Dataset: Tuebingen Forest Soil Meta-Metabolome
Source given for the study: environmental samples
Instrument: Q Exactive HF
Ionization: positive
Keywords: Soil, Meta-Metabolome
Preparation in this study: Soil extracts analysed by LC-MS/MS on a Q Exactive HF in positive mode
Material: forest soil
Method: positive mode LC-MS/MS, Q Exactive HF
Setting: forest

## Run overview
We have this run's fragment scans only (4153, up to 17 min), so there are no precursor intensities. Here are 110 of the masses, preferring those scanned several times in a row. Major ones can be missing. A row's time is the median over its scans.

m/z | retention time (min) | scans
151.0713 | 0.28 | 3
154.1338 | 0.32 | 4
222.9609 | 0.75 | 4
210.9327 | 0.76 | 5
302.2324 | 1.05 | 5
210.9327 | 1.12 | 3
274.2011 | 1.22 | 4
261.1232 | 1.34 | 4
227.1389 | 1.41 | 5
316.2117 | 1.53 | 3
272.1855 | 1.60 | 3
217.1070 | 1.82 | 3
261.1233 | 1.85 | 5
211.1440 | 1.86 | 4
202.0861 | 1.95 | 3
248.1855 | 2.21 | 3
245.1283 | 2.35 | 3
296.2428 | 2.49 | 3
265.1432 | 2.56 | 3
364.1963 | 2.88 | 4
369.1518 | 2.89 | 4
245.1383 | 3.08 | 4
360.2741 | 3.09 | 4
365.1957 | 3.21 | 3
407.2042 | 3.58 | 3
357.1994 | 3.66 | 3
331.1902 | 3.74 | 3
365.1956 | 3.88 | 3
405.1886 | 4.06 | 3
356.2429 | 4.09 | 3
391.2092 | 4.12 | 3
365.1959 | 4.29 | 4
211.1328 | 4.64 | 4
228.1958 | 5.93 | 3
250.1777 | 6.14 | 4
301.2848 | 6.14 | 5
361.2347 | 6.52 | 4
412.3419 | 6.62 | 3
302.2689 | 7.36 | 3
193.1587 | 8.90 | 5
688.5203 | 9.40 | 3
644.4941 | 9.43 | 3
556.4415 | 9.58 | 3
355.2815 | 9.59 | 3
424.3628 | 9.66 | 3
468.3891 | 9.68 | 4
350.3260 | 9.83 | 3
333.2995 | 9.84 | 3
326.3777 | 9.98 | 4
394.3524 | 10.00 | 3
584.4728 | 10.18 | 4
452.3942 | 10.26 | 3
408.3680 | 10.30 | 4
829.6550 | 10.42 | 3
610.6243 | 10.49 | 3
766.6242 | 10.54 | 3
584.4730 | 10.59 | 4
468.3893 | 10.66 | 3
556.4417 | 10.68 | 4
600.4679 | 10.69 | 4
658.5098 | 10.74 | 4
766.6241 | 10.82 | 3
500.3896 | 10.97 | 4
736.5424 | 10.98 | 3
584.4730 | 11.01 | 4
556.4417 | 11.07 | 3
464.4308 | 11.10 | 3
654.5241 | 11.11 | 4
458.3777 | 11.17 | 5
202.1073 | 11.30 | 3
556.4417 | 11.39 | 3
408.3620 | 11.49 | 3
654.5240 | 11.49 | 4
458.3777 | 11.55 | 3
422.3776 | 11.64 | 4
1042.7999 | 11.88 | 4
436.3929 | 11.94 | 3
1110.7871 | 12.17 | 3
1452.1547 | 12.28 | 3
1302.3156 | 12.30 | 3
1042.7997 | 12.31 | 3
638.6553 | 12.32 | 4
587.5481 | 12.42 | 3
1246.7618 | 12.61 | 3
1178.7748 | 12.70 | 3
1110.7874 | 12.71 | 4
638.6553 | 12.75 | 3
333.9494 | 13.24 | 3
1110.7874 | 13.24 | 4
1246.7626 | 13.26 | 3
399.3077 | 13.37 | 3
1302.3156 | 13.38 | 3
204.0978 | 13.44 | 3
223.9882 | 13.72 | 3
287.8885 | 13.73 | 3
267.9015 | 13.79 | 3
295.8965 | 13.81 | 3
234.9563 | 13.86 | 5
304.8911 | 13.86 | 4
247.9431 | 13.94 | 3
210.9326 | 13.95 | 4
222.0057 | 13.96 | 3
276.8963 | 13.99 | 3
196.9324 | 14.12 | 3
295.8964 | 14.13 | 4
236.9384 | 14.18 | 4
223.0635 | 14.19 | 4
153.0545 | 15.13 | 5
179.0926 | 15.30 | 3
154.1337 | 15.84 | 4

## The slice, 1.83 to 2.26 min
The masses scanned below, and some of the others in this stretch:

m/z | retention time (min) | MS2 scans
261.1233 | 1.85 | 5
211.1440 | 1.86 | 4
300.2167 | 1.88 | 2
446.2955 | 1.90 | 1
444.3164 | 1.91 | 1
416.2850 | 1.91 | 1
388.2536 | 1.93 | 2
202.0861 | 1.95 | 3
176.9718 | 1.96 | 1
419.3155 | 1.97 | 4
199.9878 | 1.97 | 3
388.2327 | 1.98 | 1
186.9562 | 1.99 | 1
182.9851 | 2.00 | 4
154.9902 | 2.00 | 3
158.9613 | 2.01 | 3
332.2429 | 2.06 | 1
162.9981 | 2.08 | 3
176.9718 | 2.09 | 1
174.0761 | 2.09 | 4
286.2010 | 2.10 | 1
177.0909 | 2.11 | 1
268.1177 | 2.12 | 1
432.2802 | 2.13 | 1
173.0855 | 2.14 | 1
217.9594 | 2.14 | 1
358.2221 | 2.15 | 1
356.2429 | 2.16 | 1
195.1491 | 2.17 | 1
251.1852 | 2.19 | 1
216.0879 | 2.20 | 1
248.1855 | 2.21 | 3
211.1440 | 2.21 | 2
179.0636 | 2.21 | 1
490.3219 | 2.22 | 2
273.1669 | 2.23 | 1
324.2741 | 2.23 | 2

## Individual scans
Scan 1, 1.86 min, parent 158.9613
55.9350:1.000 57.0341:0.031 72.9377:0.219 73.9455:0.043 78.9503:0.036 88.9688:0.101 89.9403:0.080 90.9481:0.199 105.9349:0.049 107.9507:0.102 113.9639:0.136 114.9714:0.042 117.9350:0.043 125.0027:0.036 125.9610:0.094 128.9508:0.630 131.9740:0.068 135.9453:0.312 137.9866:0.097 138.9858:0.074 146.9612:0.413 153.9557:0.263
Likely salt cluster ion. Confidence 0.80.

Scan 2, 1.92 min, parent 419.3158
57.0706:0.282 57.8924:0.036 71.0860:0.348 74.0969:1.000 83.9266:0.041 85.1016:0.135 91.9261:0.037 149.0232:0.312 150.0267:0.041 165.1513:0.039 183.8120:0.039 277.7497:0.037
The ion is C26H43O4+. Confidence 1.00. Likely class: Benzene and substituted derivatives.
Peak formulas, by exact mass: 57.0706 = C4H9+; 71.0860 = C5H11+; 85.1016 = C6H13+; 149.0232 = C8H5O3+

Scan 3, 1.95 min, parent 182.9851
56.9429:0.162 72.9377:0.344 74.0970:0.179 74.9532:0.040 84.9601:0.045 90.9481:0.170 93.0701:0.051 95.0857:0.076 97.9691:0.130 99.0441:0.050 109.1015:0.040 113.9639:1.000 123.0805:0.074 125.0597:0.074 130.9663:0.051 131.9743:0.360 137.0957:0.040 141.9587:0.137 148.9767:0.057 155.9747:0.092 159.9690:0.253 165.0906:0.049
Likely inorganic or metal-containing ion. Confidence 0.80.

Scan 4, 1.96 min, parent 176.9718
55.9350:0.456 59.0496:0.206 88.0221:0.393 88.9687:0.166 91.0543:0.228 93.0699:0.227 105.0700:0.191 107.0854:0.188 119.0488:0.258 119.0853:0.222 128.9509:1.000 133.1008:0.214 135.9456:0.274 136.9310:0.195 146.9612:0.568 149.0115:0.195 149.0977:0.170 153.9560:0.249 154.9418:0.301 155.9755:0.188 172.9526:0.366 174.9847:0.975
Reads as iron adduct ion (FeC4H6N2ONa+). Confidence 0.95.

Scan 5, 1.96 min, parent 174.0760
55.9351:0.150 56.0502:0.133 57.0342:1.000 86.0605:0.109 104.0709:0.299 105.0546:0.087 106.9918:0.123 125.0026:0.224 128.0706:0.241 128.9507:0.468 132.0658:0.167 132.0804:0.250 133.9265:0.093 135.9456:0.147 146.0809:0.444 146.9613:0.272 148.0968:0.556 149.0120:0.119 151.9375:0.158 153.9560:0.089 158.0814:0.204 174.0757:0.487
Ion formula probably C7H12NO4+.

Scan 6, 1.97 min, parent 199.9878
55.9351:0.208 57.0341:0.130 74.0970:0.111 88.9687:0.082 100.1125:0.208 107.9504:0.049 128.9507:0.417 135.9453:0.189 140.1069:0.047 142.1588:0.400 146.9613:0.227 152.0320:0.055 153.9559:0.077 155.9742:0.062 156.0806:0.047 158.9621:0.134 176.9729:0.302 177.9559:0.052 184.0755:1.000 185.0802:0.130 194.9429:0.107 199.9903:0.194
Reads as iron adduct ion (FeC5H8N2O3+). Confidence 0.95.

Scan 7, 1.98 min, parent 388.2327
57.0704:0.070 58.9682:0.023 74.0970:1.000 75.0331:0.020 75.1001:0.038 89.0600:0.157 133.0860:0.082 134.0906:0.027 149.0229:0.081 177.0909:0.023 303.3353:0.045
Ion formula probably C19H34NO7+. Confidence 0.85.
Peak formulas, by exact mass: 57.0704 = C4H9+; 74.0970 = C4H12N+; 89.0600 = C4H9O2+; 133.0860 = C6H13O3+; 149.0229 = C8H5O3+

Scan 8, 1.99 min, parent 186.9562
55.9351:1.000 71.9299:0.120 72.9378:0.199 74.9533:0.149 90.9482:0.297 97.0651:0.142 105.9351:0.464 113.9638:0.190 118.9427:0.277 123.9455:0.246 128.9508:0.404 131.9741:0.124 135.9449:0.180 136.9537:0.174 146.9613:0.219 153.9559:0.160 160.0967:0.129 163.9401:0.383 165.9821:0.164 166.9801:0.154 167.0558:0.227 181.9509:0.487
Likely inorganic or metal-containing ion. Confidence 0.80.

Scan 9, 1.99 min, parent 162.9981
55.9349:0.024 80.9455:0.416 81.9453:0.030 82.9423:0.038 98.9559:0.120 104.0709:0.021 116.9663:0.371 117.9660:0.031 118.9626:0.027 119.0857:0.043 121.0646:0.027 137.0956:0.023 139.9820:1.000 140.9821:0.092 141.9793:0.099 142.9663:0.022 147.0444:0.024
Likely inorganic or metal-containing ion. Confidence 0.80.

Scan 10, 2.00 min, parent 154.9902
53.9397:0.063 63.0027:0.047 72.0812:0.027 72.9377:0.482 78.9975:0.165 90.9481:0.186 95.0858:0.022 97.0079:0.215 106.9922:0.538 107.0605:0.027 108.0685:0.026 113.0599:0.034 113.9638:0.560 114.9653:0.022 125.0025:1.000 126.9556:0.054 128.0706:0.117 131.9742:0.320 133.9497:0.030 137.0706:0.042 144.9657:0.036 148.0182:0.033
Reads as iron adduct ion (FeC4H7N2O+). Confidence 0.90.

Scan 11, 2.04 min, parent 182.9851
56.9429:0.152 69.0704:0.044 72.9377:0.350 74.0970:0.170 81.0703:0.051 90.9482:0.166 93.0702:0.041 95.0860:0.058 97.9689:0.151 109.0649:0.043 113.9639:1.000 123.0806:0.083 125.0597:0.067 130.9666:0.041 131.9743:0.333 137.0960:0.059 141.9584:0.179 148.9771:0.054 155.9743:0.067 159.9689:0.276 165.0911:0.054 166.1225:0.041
Likely inorganic or metal-containing ion. Confidence 0.80.

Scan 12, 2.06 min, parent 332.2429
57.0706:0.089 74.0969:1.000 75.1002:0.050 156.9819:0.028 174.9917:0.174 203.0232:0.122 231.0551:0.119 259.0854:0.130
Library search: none. Tentative formulas, best first: C17H34NO5+, score 0.39. Small ions: 74.0969 C4H12N+.

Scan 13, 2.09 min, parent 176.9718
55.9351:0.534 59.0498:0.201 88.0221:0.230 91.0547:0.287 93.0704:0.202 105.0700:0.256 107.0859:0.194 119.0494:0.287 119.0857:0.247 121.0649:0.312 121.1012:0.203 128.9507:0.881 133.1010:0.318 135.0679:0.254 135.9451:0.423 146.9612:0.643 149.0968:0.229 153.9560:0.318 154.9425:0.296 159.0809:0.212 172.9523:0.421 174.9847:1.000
Reads as iron adduct ion (FeC4H6N2ONa+). Confidence 0.95.

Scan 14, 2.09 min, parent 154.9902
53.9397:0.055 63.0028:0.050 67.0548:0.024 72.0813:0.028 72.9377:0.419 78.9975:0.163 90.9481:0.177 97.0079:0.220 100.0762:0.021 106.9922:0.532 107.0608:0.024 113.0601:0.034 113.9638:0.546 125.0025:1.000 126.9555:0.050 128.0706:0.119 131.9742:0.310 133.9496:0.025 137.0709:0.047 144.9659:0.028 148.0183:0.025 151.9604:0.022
Reads as iron adduct ion (FeC4H7N2O+). Confidence 0.90.

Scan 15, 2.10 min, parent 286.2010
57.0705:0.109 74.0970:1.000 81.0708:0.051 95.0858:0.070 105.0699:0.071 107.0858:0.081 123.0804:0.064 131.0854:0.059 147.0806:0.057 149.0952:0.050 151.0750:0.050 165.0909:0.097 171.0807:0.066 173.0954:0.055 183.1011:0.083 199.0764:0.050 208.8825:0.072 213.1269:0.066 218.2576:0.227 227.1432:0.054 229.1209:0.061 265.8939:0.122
The ion is C15H28NO4+. Confidence 0.92.
Peak formulas, by exact mass: 57.0705 = C4H9+; 74.0970 = C4H12N+; 81.0708 = C6H9+; 95.0858 = C7H11+ loss of C8H17NO4; 105.0699 = C8H9+; 107.0858 = C8H11+ loss of C7H17NO4; 123.0804 = C8H11O+ loss of C7H17NO3; 131.0854 = C10H11+; 147.0806 = C10H11O+; 151.0750 = C9H11O2+; 183.1011 = C10H15O3+ loss of C5H13NO

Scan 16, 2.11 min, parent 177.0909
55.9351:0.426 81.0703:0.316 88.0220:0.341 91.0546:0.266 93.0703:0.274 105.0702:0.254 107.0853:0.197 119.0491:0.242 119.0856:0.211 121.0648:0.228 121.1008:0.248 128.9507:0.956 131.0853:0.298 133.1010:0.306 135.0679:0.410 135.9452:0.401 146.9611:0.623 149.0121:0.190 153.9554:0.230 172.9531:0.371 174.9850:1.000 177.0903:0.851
The ion is C11H13O2+. Some main peaks are unassigned, so the spectrum may be mixed.

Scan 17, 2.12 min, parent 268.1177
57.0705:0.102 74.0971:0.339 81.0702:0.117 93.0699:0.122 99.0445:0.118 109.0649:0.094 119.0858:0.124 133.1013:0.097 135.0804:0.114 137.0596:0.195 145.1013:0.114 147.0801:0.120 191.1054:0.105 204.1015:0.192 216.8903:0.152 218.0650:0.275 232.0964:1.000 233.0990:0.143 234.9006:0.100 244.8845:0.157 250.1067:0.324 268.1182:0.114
The ion is C13H18NO5+.

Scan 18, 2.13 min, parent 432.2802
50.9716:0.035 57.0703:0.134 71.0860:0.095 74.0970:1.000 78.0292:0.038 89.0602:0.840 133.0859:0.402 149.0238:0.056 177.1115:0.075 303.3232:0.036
Ion formula probably C18H42NO10+. Confidence 0.90. Likely class: Organooxygen compounds.
Peak formulas, by exact mass: 57.0703 = C4H9+; 71.0860 = C5H11+; 89.0602 = C4H9O2+; 133.0859 = C6H13O3+; 149.0238 = C8H5O3+

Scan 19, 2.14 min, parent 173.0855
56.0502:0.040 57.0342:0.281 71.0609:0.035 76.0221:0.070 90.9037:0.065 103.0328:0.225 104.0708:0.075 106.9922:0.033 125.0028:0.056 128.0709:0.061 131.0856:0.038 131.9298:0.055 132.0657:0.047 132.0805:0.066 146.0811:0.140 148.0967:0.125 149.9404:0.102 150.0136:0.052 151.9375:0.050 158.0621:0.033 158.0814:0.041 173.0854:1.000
Ion formula probably C6H13N4S+. The call may need more than this one scan.

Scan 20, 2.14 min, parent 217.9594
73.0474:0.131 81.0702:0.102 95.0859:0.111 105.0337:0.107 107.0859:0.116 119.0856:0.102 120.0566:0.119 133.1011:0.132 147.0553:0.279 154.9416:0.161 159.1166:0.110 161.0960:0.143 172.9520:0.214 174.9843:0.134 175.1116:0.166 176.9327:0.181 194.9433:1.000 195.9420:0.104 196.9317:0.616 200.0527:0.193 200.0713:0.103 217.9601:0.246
Likely inorganic or metal-containing ion. This scan alone may not settle the call. Confidence 0.78.

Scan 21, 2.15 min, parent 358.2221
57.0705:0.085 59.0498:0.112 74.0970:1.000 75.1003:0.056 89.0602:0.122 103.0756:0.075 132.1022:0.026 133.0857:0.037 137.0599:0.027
Ion formula probably C18H32NO6+. Confidence 0.61.
Peak formulas, by exact mass: 57.0705 = C4H9+; 59.0498 = C3H7O+; 74.0970 = C4H12N+; 89.0602 = C4H9O2+; 103.0756 = C5H11O2+

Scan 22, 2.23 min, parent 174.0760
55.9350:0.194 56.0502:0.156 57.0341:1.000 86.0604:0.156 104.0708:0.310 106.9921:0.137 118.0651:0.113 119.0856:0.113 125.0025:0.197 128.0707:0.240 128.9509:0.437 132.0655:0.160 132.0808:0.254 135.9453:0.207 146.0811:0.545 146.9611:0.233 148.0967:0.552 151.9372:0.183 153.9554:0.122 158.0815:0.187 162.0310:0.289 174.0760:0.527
Ion formula probably C7H12NO4+.

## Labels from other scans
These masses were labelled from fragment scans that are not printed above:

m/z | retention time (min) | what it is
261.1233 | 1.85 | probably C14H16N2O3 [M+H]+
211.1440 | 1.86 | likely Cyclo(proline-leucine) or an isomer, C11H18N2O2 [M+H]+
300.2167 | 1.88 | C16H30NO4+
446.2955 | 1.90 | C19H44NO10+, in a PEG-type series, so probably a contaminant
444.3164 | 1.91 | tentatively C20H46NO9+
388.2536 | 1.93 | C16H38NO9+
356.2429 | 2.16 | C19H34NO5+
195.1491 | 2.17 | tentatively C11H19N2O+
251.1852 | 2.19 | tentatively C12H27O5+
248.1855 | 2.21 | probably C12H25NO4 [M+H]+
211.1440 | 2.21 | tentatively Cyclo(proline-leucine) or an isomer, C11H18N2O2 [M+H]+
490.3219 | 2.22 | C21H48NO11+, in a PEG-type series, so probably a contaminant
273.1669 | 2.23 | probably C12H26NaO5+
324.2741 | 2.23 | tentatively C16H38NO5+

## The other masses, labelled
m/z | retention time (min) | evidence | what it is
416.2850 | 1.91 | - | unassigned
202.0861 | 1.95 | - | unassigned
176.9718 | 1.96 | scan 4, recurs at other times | probably an iron adduct ion (perhaps background, or a peak's tail)
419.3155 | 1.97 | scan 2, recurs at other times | C26H43O4+ (perhaps background, or a peak's tail)
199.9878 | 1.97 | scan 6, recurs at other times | probably an iron adduct ion (perhaps background, or a peak's tail)
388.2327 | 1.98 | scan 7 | tentatively C19H34NO7+
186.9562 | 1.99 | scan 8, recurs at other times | probably an inorganic or metal-containing ion (perhaps background, or a peak's tail)
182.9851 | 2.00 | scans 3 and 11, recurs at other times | probably an inorganic or metal-containing ion (perhaps background, or a peak's tail)
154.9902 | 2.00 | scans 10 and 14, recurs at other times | probably an iron adduct ion (perhaps background, or a peak's tail)
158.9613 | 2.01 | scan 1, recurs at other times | probably a salt cluster ion (perhaps background, or a peak's tail)
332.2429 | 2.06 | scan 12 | unassigned
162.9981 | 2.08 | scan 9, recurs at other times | probably an inorganic or metal-containing ion (perhaps background, or a peak's tail)
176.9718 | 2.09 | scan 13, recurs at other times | probably an iron adduct ion (perhaps background, or a peak's tail)
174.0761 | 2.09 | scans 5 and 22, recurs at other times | tentatively C7H12NO4+ (perhaps background, or a peak's tail)
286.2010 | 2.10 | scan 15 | C15H28NO4+
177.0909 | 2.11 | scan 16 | probably C11H13O2+ (the spectrum may be mixed)
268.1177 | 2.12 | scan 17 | probably C13H18NO5+
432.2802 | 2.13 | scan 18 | tentatively C18H42NO10+
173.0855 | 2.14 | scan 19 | tentatively C6H13N4S+
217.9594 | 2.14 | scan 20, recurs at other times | probably an inorganic or metal-containing ion (perhaps background, or a peak's tail)
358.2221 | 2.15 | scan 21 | tentatively C18H32NO6+
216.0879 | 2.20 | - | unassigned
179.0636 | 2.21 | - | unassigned